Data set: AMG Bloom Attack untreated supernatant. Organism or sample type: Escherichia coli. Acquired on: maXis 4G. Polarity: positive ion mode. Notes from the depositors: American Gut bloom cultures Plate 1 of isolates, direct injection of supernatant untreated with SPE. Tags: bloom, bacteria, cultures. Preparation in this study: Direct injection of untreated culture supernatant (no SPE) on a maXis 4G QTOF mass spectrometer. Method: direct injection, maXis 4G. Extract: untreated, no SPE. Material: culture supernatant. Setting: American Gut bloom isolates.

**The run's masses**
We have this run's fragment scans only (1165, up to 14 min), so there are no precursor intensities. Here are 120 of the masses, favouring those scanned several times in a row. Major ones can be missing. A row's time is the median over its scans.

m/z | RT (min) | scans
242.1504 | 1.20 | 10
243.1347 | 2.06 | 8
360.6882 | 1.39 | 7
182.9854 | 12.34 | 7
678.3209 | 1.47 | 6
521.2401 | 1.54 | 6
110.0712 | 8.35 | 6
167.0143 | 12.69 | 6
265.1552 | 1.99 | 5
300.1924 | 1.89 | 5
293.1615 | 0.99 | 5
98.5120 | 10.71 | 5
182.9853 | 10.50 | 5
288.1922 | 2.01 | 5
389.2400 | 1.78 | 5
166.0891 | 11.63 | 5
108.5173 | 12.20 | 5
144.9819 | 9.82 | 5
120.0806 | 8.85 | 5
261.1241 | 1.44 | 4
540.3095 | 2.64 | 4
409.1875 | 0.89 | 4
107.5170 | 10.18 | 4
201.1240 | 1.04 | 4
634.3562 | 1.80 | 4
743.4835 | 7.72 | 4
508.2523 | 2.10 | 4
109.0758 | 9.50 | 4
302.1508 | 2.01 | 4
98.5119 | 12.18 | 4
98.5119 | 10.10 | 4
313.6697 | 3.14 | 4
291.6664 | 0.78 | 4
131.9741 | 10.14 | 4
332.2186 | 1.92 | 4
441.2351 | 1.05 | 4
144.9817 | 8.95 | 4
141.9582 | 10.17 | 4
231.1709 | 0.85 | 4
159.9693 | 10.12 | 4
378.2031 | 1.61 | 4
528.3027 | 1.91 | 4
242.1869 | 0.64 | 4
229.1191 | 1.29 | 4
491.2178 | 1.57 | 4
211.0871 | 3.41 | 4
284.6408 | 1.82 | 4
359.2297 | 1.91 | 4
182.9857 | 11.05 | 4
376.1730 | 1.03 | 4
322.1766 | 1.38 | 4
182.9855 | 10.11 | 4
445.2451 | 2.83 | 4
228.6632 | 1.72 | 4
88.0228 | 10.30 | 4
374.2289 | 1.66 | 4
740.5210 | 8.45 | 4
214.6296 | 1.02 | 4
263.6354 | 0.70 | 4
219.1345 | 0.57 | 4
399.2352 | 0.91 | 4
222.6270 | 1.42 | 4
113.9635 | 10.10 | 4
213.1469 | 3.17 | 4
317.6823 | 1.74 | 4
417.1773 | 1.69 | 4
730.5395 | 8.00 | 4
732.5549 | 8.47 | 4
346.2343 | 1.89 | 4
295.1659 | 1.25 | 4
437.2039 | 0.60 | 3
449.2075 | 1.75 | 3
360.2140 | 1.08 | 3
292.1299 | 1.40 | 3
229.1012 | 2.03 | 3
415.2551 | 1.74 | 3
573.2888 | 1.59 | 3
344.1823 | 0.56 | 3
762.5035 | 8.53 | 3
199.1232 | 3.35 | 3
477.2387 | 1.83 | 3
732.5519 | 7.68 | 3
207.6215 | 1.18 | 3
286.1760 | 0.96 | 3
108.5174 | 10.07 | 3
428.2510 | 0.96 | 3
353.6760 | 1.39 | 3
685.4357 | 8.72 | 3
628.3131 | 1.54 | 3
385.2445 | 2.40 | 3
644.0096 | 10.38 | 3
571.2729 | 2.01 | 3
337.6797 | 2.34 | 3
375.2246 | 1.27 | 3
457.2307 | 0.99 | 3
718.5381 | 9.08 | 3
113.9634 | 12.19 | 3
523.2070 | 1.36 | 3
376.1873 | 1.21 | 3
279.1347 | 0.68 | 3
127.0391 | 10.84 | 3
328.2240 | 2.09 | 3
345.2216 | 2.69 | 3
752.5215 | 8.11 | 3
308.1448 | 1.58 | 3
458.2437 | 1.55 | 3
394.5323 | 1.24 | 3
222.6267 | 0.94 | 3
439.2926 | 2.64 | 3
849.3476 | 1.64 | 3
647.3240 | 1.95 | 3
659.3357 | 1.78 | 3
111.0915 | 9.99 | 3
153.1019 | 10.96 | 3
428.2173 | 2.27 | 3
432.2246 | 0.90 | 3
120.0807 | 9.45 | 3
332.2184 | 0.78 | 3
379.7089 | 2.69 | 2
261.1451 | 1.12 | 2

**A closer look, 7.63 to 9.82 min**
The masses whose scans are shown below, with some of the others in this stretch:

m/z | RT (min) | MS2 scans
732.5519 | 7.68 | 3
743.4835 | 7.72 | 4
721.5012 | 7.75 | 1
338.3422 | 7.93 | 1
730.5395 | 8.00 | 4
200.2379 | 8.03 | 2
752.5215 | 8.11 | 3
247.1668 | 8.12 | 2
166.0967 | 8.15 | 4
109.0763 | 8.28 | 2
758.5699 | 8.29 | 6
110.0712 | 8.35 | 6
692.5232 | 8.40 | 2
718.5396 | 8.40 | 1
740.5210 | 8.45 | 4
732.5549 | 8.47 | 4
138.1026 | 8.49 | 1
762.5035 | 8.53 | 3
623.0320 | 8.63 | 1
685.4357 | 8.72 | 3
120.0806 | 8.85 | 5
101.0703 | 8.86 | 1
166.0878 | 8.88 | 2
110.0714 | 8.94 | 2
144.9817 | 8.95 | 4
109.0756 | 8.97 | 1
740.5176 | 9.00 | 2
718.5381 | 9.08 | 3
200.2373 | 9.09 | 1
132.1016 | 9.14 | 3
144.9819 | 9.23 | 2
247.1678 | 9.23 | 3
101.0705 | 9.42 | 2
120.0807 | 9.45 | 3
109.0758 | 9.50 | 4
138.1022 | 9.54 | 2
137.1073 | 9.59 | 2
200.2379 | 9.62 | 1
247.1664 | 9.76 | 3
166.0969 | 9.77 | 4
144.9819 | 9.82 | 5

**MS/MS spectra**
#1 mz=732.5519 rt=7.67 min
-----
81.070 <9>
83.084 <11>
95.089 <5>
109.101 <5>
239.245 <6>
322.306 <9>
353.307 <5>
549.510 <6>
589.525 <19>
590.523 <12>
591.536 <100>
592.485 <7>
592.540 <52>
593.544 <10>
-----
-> [M+H]+ of PE 35:1, C40H78NO8P (rule-based lipid annotation).
Annotated peaks: 81.070 C6H9+ | 109.101 C8H13+ | 591.536 C38H71O4+ | 592.540 C34H75NO4P+

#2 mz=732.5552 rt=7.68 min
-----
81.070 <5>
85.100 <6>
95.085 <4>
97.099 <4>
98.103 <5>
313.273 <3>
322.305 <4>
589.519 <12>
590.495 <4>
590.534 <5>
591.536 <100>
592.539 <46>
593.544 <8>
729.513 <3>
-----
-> Fragments are those of a phosphatidylethanolamine. Mass fits PE 35:1, C40H78NO8P, as [M+H]+. Only the total of carbons and double bonds is known.
Annotated peaks: 81.070 C6H9+ | 95.085 C7H11+ | 589.519 C38H69O4+ | 591.536 C38H71O4+

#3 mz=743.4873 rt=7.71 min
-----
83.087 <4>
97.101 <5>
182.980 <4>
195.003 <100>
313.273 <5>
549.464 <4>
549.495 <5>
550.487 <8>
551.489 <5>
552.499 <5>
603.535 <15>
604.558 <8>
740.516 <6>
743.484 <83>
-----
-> C38H73NaO10P+; most likely C38H73O10P as [M+Na]+. No structure assigned. Estimated probability 0.82. Likely class: Glycerophospholipids. A better scan would help confirm this.
Annotated peaks: 97.101 C7H13+ | 195.003 C3H9NaO6P+ | 313.273 C19H37O3+ | 603.535 C37H72NaO4+ | 743.484 C38H73NaO10P+ precursor

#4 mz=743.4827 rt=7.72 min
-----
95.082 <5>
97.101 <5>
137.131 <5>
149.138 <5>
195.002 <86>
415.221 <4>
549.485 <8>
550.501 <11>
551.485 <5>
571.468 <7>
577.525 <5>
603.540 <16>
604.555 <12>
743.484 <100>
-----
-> C38H73NaO10P+; most likely C38H73O10P as [M+Na]+. No structure assigned. Estimated probability 0.82. Likely class: Glycerophospholipids.
Annotated peaks: 97.101 C7H13+ | 195.002 C3H9NaO6P+ | 415.221 C19H37NaO6P+ | 571.468 C35H64NaO4+ | 743.484 C38H73NaO10P+ precursor

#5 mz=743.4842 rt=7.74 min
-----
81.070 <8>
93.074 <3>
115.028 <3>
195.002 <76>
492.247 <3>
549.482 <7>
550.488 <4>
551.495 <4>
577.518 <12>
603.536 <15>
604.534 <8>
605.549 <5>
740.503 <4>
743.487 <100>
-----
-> C38H73NaO10P+; most likely C38H73O10P as [M+Na]+. No structure assigned. Estimated probability 0.91. Likely class: Glycerophospholipids.
Annotated peaks: 81.070 C6H9+ | 195.002 C3H9NaO6P+ | 743.487 C38H73NaO10P+ precursor

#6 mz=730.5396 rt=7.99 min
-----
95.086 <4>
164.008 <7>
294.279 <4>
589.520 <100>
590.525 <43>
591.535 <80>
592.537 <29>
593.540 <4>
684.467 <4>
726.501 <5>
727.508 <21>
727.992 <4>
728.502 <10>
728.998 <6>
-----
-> Lipid: PE 35:2 (C40H76NO8P, [M+H]+).
Annotated peaks: 294.279 C19H36NO+ | 589.520 C38H69O4+ | 591.535 C38H71O4+

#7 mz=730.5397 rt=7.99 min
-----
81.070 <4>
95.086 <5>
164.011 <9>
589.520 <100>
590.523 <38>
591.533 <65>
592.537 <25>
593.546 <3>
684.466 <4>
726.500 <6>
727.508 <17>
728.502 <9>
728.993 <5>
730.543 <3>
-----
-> [M+H]+ of PE 35:2, C40H76NO8P (rule-based lipid annotation).
Annotated peaks: 81.070 C6H9+ | 95.086 C7H11+ | 164.011 C4H7NO4P+ | 589.520 C38H69O4+ | 591.533 C38H71O4+ | 730.543 C40H77NO8P+ precursor

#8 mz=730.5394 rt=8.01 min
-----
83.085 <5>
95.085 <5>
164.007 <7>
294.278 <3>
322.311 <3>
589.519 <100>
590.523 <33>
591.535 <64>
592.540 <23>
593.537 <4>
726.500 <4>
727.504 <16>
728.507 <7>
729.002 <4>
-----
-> Fragments are those of a phosphatidylethanolamine. Mass fits PE 35:2, C40H76NO8P, as [M+H]+.
Annotated peaks: 83.085 C6H11+ | 95.085 C7H11+ | 589.519 C38H69O4+ | 591.535 C38H71O4+

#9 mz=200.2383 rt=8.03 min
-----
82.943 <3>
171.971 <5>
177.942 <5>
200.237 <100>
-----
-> Ion formula probably C13H30N+. A better scan would help confirm this.

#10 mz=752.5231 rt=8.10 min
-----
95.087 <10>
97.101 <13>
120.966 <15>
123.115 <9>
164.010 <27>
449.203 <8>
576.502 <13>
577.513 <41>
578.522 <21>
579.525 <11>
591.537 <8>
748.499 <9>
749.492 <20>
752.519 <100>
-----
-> Ion formula probably C40H76NNaO8P+.
Annotated peaks: 97.101 C7H13+ | 591.537 C38H71O4+ | 752.519 C40H76NNaO8P+ precursor

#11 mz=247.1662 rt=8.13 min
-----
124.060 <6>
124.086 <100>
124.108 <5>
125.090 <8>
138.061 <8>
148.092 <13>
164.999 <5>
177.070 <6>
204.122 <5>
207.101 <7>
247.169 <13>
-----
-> Ion formula probably C11H23N2O4+. Much of the strong signal is not assigned to this ion.

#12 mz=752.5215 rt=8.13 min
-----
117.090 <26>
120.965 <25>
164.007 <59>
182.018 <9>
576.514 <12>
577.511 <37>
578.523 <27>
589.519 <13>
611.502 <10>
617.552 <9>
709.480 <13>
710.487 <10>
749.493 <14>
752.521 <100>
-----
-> Ion formula probably C40H76NNaO8P+.
Annotated peaks: 117.090 C6H13O2+ | 164.007 C2H8NNaO4P+ | 182.018 C2H10NNaO5P+ | 709.480 C38H71NaO8P+ loss of C2H5N | 752.521 C40H76NNaO8P+ precursor

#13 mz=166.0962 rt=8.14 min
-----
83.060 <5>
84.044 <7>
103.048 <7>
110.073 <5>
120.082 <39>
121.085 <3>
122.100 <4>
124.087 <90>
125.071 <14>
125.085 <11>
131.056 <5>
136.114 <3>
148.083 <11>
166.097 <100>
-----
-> Fragments with one fitting formula: 125.071 C6H9N2O+, 124.087 C6H10N3+, 84.044 C4H6NO+, 83.060 C4H7N2+.

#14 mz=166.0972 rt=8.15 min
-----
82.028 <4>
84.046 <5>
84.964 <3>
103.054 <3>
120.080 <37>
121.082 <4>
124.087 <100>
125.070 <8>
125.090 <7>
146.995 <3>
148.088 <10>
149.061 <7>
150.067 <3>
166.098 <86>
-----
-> C8H12N3O+; most likely C8H11N3O as [M+H]+. No structure assigned. A better scan would help confirm this. Estimated probability 0.75.
Annotated peaks: 82.028 C4H4NO+ loss of C4H8N2 | 124.087 C6H10N3+ loss of C2H2O | 125.070 C6H9N2O+ loss of C2H3N | 148.088 C8H10N3+ loss of H2O | 166.098 C8H12N3O+ precursor

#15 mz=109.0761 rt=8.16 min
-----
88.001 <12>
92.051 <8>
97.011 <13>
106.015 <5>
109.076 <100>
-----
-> Ion formula probably C6H9N2+. A better scan would help confirm this.

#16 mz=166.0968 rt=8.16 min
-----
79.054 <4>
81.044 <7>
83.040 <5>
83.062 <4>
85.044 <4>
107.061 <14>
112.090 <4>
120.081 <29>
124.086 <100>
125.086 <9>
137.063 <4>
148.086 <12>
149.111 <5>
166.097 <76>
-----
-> Ion formula probably C8H12N3O+. A better scan would help confirm this. Estimated probability 0.55.
Annotated peaks: 81.044 C4H5N2+ loss of C4H7NO | 124.086 C6H10N3+ loss of C2H2O | 148.086 C8H10N3+ loss of H2O | 166.097 C8H12N3O+ precursor

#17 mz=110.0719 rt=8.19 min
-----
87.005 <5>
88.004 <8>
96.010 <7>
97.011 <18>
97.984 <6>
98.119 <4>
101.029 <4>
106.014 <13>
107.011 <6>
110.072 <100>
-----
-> Ion formula C5H8N3+; adduct and structure open. A better scan would help confirm this.

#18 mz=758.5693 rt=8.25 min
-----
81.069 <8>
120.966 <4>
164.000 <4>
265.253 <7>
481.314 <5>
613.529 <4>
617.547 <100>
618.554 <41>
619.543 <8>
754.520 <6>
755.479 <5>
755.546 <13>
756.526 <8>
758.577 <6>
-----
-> [M+H]+ of PE 37:2, C42H80NO8P (rule-based lipid annotation). Sum composition; the individual chains are not resolved.
Annotated peaks: 265.253 C18H33O+ | 619.543 C36H76O5P+ | 758.577 C42H81NO8P+ precursor

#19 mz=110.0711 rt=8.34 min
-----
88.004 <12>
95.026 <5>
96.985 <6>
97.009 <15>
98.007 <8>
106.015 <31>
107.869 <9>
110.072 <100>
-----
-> Ion formula C5H8N3+; adduct and structure open. A better scan would help confirm this.

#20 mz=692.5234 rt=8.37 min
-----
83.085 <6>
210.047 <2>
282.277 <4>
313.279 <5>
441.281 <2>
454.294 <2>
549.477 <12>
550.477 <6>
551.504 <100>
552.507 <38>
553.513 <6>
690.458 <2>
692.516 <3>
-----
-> phosphatidylethanolamine; PE 32:0; C37H74NO8P; [M+H]+.
Annotated peaks: 83.085 C6H11+ | 551.504 C35H67O4+ | 692.516 C37H75NO8P+ precursor

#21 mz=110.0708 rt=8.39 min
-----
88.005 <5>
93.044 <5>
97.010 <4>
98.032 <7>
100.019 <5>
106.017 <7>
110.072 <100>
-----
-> Ion formula probably C5H8N3+. A better scan would help confirm this.

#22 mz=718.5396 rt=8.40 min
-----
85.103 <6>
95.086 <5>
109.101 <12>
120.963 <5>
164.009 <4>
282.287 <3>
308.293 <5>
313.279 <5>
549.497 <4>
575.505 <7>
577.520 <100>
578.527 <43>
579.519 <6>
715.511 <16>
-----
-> Lipid: PE 34:1 (C39H76NO8P, [M+H]+).
Annotated peaks: 95.086 C7H11+ | 109.101 C8H13+ | 308.293 C20H38NO+ | 575.505 C37H67O4+ | 577.520 C37H69O4+ | 578.527 C33H73NO4P+

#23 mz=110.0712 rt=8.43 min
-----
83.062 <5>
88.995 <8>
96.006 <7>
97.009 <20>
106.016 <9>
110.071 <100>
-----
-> Ion formula C5H8N3+; adduct and structure open. A better scan would help confirm this.

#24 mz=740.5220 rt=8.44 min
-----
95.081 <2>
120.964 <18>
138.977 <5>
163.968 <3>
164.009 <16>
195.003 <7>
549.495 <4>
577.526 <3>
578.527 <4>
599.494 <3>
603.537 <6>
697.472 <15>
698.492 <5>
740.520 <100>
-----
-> Elutes with scan 22, and the two masses fit one molecule, C39H76NO8P, as [M+H]+ there and [M+Na]+ here. That would make the ion C39H76NNaO8P+.

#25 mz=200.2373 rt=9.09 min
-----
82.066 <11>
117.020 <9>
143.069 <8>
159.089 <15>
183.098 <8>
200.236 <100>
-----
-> Ion formula probably C13H30N+.

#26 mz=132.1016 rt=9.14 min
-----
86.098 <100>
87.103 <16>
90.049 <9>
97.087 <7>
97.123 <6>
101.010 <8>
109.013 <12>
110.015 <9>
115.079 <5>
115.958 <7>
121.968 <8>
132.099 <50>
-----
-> Ion formula C6H14NO2+; adduct and structure open. A better scan would help confirm this.

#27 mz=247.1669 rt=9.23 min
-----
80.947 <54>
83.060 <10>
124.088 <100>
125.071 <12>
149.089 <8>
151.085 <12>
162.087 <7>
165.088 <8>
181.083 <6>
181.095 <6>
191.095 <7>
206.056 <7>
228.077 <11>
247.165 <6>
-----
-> Ion formula C12H19N6+; adduct and structure open. A better scan would help confirm this. Estimated probability 0.90.
Annotated peaks: 83.060 C4H7N2+ | 124.088 C6H10N3+ | 151.085 C6H9N5+• | 165.088 C6H9N6+ loss of C6H10 | 247.165 C12H19N6+ precursor

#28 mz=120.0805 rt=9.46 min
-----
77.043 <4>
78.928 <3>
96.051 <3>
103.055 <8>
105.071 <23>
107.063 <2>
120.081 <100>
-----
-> Ion formula C8H10N+; adduct and structure open. A better scan would help confirm this.

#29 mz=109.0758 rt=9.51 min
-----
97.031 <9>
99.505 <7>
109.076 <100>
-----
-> Ion formula probably C6H9N2+. A better scan would help confirm this.

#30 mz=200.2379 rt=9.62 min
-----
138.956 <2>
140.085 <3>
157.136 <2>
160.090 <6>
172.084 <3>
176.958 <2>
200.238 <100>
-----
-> Ion formula probably C13H30N+.

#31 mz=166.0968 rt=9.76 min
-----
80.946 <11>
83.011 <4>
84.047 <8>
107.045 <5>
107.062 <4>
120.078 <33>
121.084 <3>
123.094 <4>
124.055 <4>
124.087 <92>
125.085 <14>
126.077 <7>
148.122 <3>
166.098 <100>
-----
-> C8H12N3O+; most likely C8H11N3O as [M+H]+. No structure assigned. A better scan would help confirm this. Estimated probability 0.78.
Structure candidates for C8H11N3O [M+H]+, most likely first: N-(2,5-dimethylpyrimidin-4-yl)acetamide, CC(=O)Nc1nc(C)ncc1C (in silico) (0.07) | CC(=O)Nc1cnc(C)nc1C (in silico) (0.03) | CC(=O)Nc1nc(C)cnc1C (in silico) (0.03) | not listed (0.87)
Annotated peaks: 124.087 C6H10N3+ loss of C2H2O | 166.098 C8H12N3O+ precursor

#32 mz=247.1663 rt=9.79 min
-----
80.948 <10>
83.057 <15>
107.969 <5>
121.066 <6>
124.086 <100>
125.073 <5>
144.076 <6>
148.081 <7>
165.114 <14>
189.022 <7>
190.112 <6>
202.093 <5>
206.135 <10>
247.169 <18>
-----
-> Ion formula probably C12H19N6+. A better scan would help confirm this. Estimated probability 0.90.
Annotated peaks: 124.086 C6H10N3+ | 165.114 C8H13N4+ loss of C4H6N2 | 247.169 C12H19N6+ precursor

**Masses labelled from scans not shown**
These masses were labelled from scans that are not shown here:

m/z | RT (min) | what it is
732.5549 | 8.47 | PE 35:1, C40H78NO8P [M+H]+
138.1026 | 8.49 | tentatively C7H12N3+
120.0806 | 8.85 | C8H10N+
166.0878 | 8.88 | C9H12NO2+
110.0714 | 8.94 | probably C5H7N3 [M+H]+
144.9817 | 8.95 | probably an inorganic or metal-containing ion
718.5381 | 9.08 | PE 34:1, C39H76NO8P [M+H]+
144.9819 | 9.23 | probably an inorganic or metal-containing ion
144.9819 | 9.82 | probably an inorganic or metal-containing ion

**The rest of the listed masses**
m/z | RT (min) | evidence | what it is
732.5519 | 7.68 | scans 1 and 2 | PE 35:1, C40H78NO8P [M+H]+
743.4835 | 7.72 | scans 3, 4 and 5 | probably C38H73O10P [M+Na]+
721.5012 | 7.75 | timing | probably [M+H]+ of the molecule that gives 743.4835 (C38H73O10P)
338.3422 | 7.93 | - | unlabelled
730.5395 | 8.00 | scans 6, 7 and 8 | PE 35:2, C40H76NO8P [M+H]+
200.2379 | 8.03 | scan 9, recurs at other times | tentatively C13H30N+ (perhaps background, or a peak's tail)
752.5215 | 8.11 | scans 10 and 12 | tentatively C40H76NNaO8P+
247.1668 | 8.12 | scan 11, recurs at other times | tentatively C11H23N2O4+ (the spectrum may be mixed) (perhaps background, or a peak's tail)
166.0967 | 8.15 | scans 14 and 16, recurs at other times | probably C8H11N3O [M+H]+ (perhaps background, or a peak's tail)
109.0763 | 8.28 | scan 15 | tentatively C6H9N2+
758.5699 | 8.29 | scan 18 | PE 37:2, C42H80NO8P [M+H]+
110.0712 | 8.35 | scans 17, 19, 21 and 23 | probably C5H8N3+
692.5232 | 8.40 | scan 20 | PE 32:0, C37H74NO8P [M+H]+
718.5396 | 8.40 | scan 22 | PE 34:1, C39H76NO8P [M+H]+
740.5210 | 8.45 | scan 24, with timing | probably [M+Na]+ of the molecule that gives 718.5396 (PE 34:1)
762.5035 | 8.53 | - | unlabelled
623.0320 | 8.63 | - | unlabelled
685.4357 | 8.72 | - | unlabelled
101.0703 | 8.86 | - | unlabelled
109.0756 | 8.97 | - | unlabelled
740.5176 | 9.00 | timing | probably [M+Na]+ of the molecule that gives 718.5381 (PE 34:1)
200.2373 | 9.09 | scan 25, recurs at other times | tentatively C13H30N+ (perhaps background, or a peak's tail)
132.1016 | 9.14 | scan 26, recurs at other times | probably C6H14NO2+ (perhaps background, or a peak's tail)
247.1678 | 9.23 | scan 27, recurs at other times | probably C12H19N6+ (perhaps background, or a peak's tail)
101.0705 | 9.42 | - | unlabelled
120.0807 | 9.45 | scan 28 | probably C8H10N+
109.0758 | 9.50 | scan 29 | tentatively C6H9N2+
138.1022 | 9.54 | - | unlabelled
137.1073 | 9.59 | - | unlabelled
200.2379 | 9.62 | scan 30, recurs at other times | tentatively C13H30N+ (perhaps background, or a peak's tail)
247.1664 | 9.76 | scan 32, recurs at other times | tentatively C12H19N6+ (perhaps background, or a peak's tail)
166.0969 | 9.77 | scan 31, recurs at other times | probably C8H11N3O [M+H]+ (perhaps background, or a peak's tail)

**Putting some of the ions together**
- At 7.72 min, 2 masses probably come from one molecule, C38H73O10P: 743.4835 [M+Na]+ and 721.5012 [M+H]+.
- At 8.40 min, 2 masses probably come from one molecule, PE 34:1 (C39H76NO8P): 718.5396 [M+H]+ and 740.5210 [M+Na]+.
- At 9.08 min, 2 masses probably come from one molecule, PE 34:1 (C39H76NO8P): 718.5381 [M+H]+ and 740.5176 [M+Na]+.